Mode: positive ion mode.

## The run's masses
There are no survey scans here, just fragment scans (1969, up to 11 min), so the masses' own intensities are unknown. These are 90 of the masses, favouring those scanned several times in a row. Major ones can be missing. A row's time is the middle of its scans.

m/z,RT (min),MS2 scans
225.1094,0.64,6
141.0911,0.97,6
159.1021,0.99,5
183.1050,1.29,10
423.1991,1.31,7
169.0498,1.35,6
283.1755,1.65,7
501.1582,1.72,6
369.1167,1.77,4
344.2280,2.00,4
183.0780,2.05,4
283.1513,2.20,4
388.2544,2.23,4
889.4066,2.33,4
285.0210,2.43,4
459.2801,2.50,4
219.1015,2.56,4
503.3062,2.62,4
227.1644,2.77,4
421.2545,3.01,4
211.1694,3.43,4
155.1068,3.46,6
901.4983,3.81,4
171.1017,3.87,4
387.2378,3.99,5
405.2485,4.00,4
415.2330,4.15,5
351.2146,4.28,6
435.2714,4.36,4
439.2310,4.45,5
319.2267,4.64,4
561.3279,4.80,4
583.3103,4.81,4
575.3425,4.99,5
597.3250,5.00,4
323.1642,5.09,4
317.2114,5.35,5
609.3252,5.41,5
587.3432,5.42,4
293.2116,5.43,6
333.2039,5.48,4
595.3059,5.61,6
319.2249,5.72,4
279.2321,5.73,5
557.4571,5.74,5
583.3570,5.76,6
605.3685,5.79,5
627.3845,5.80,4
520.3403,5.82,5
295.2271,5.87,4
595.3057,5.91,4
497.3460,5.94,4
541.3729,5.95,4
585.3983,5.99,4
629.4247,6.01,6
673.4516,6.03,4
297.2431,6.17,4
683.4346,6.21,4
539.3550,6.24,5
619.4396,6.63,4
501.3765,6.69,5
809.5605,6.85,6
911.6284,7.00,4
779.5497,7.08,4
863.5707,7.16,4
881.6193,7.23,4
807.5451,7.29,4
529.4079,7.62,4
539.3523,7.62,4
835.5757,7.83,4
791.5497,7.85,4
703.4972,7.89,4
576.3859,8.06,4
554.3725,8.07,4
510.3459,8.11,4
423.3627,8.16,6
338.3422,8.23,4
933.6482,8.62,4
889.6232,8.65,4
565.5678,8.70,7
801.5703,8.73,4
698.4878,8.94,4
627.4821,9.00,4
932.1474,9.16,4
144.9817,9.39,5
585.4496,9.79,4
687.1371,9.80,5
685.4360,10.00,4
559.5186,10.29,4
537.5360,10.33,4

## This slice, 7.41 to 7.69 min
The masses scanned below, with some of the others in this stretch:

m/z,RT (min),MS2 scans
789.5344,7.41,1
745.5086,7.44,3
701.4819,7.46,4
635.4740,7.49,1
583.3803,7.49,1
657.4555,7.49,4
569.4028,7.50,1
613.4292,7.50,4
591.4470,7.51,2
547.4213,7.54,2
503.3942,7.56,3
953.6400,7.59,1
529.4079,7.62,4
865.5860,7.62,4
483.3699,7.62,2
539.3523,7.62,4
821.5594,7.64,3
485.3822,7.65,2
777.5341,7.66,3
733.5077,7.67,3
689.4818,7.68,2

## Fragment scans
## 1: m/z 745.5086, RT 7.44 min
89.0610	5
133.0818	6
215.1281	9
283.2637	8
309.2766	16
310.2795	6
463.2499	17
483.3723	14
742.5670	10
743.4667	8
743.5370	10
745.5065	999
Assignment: Best ion formula, uncertain: C38H74NaO12+.

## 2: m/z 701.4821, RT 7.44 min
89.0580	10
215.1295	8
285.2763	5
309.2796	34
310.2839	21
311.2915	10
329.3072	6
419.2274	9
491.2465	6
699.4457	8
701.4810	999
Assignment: Best ion formula, uncertain: C36H70NaO11+. A better scan would help confirm this.

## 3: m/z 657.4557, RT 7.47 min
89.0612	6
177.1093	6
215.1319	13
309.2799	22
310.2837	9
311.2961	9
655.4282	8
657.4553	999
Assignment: Best ion formula, uncertain: C34H66NaO10+. A better scan would help confirm this.

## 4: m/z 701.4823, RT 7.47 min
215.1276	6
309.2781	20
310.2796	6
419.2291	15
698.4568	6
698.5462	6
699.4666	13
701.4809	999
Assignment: [M+Na]+ of C36H70O11; a weak lead is CCCCCCCCC=CCCCCCCCC(=O)OCCOCCOCCOCCOCCOCCOCCOCCOCCO or something close to it. (p = 0.61).
Assigned peaks: m/z 215.1276 C11H19O4+ | m/z 309.2781 C20H37O2+ | m/z 419.2291 C20H35O9+ | m/z 701.4809 precursor

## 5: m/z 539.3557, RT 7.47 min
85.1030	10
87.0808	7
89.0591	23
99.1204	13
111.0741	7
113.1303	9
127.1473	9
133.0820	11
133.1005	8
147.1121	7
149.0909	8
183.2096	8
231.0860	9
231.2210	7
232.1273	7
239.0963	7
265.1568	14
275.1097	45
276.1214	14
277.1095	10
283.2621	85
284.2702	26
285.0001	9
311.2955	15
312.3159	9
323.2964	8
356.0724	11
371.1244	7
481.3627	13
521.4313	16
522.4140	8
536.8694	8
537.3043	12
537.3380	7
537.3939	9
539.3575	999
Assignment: Best ion formula, uncertain: C28H52NaO8+. (p = 0.71).
Chance of each structure for C28H52O8 [M+Na]+: 0.11 CCCCCCCCCCCCCCCC(=O)OCCOC(=O)CCCCC(=O)OCCOCCO (in silico) | 0.89 something else
Assigned peaks: m/z 87.0808 C5H11O+ | m/z 127.1473 C9H19+ | m/z 133.1005 C10H13+ | m/z 231.0860 C10H15O6+ | m/z 275.1097 C10H20NaO7+ | m/z 283.2621 C18H35O2+ | m/z 311.2955 C20H39O2+ | m/z 539.3575 precursor

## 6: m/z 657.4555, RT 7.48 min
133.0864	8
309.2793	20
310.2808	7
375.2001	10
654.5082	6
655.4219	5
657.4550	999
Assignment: Likely formula C34H66O10 ([M+Na]+, ion C34H66NaO10+). (p = 0.82). Likely class: Fatty Acyls.
Chance of each structure for C34H66O10 [M+Na]+: 0.49 CCCCCCCCC=CCCCCCCCC(=O)OCCOCCOCCOCCOCCOCCOCCOCCO | 0.51 something else
Assigned peaks: m/z 309.2793 C20H37O2+ | m/z 657.4550 precursor

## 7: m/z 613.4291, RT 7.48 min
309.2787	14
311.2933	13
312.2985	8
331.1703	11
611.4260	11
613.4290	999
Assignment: Likely formula C32H62O9 ([M+Na]+, ion C32H62NaO9+).

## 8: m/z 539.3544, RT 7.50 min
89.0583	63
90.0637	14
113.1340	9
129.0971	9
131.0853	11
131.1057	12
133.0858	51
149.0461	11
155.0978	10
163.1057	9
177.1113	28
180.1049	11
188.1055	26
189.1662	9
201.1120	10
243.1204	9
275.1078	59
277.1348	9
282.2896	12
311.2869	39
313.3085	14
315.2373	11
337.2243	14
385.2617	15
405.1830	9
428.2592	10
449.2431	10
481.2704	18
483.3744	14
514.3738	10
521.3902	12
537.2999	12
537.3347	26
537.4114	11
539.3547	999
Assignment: Best ion formula, uncertain: C28H52NaO8+. A better scan would help confirm this.

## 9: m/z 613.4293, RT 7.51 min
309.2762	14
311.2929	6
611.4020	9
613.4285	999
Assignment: Best ion formula, uncertain: C32H62NaO9+. A better scan would help confirm this.

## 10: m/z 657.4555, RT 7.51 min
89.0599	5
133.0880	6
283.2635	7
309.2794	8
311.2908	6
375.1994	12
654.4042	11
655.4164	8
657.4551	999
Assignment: Likely formula C34H66O10 ([M+Na]+, ion C34H66NaO10+). (p = 0.79). Likely class: Fatty Acyls.
Chance of each structure for C34H66O10 [M+Na]+: 0.45 CCCCCCCCC=CCCCCCCCC(=O)OCCOCCOCCOCCOCCOCCOCCOCCO | 0.06 C=COCCOCCOCCOCCOCCOCCOCCOCCOC(=O)CCCCCCCCCCCCCCC | 0.49 something else
Assigned peaks: m/z 283.2635 C18H35O2+ | m/z 309.2794 C20H37O2+ | m/z 375.1994 C16H32NaO8+ | m/z 657.4551 precursor

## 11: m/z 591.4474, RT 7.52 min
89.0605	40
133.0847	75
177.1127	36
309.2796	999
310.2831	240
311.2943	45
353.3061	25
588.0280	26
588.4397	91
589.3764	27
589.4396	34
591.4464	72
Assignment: Elutes with scan 7, and the two masses fit one molecule, C32H62O9, as [M+Na]+ there and [M+H]+ here. That would make the ion C32H63O9+.
Chance of each structure for C32H62O9 [M+H]+: 0.18 CCCCCCCCC=CCCCCCCCC(=O)OCCOCCOCCOCCOCCOCCOCCO (in silico) | 0.82 something else
Assigned peaks: m/z 309.2796 C20H37O2+ | m/z 311.2943 C20H39O2+ | m/z 591.4464 precursor

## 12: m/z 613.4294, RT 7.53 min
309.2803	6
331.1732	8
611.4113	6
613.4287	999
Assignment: Best ion formula, uncertain: C32H62NaO9+. A better scan would help confirm this. (p = 0.82).
Assigned peaks: m/z 309.2803 C20H37O2+ | m/z 331.1732 C14H28NaO7+ | m/z 613.4287 precursor

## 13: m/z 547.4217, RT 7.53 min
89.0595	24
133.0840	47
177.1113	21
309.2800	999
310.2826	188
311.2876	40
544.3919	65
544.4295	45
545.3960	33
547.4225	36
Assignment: [M+H]+ of C30H58O8; a weak lead is CCCCCCCCC=CCCCCCCCC(=O)OCCOCCOCCOCCOCCOCCO or something close to it. (p = 0.54). Likely class: Fatty Acyls.
Assigned peaks: m/z 309.2800 C20H37O2+ | m/z 547.4225 precursor

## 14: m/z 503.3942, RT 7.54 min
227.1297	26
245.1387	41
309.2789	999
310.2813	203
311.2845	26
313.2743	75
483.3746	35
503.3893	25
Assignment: Likely formula C28H54O7 ([M+H]+, ion C28H55O7+). (p = 0.84). Likely class: Fatty Acyls.
Assigned peaks: m/z 245.1387 C12H21O5+ | m/z 309.2789 C20H37O2+ | m/z 313.2743 C19H37O3+ | m/z 503.3893 precursor

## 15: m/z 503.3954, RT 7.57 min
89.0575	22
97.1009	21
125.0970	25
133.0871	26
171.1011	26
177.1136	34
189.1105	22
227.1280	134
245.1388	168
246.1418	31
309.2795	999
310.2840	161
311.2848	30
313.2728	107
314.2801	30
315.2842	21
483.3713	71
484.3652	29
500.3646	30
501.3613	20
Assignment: Likely formula C28H54O7 ([M+H]+, ion C28H55O7+). (p = 0.83). Likely class: Fatty Acyls.
Assigned peaks: m/z 227.1280 C12H19O4+ | m/z 245.1388 C12H21O5+ | m/z 309.2795 C20H37O2+ | m/z 313.2728 C19H37O3+

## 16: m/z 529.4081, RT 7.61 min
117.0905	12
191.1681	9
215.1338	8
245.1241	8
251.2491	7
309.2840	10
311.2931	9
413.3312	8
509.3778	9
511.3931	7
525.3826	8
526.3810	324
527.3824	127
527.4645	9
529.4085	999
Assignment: Best ion formula, uncertain: C30H57O7+. Another ion of the same compound would help confirm this.

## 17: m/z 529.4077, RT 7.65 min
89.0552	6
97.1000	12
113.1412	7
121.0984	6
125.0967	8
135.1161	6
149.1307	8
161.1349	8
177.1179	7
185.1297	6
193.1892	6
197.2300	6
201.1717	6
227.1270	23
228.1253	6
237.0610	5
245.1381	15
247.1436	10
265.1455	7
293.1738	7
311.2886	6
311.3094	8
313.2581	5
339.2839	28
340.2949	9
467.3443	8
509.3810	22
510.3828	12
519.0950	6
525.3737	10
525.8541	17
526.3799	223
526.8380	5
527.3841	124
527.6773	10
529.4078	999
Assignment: Best ion formula, uncertain: C28H58NaO7+. Another ion of the same compound would help confirm this.

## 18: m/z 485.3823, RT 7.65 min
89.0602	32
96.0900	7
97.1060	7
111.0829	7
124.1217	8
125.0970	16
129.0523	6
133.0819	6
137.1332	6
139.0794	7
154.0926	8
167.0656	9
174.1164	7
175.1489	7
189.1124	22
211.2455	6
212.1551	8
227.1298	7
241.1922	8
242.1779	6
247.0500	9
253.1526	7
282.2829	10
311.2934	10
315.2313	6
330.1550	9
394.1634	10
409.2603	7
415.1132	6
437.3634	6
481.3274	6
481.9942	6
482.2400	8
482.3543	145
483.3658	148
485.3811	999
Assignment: Best ion formula, uncertain: C26H54NaO6+. A better scan would help confirm this.

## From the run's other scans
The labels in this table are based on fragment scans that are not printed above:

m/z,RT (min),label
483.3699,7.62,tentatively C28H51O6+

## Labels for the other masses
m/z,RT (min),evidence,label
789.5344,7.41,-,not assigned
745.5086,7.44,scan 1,tentatively C38H74NaO12+
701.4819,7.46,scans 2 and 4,"tentatively CCCCCCCCC=CCCCCCCCC(=O)OCCOCCOCCOCCOCCOCCOCCOCCOCCO or an isomer, C36H70O11 [M+Na]+, usually a lab contaminant"
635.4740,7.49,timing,probably [M+H]+ of the molecule that gives 657.4555 (C34H66O10)
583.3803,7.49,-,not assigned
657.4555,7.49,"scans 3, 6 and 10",probably C34H66O10 [M+Na]+
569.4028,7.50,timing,"probably [M+Na]+ of the molecule that gives 547.4213 (tentatively CCCCCCCCC=CCCCCCCCC(=O)OCCOCCOCCOCCOCCOCCO or an isomer), usually a lab contaminant"
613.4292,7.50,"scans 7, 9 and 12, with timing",probably [M+Na]+ of the molecule that gives 591.4470 (C32H62O9)
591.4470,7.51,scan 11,probably C32H62O9 [M+H]+
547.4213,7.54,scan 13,"tentatively CCCCCCCCC=CCCCCCCCC(=O)OCCOCCOCCOCCOCCOCCO or an isomer, C30H58O8 [M+H]+, usually a lab contaminant"
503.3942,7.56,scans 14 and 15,probably C28H54O7 [M+H]+
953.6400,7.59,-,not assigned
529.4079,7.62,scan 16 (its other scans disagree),tentatively C30H57O7+
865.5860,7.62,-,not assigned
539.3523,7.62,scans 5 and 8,tentatively C28H52NaO8+
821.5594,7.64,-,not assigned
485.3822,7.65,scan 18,tentatively C26H54NaO6+
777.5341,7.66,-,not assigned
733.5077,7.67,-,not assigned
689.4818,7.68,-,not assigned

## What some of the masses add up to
- At 7.49 min, 2 masses probably come from one molecule, C34H66O10: 657.4555 [M+Na]+ and 635.4740 [M+H]+.
- At 7.51 min, 2 masses probably come from one molecule, C32H62O9: 591.4470 [M+H]+ and 613.4292 [M+Na]+.
- At 7.54 min, 2 masses probably come from one molecule, tentatively CCCCCCCCC=CCCCCCCCC(=O)OCCOCCOCCOCCOCCOCCO or an isomer (C30H58O8), usually a lab contaminant: 547.4213 [M+H]+ and 569.4028 [M+Na]+.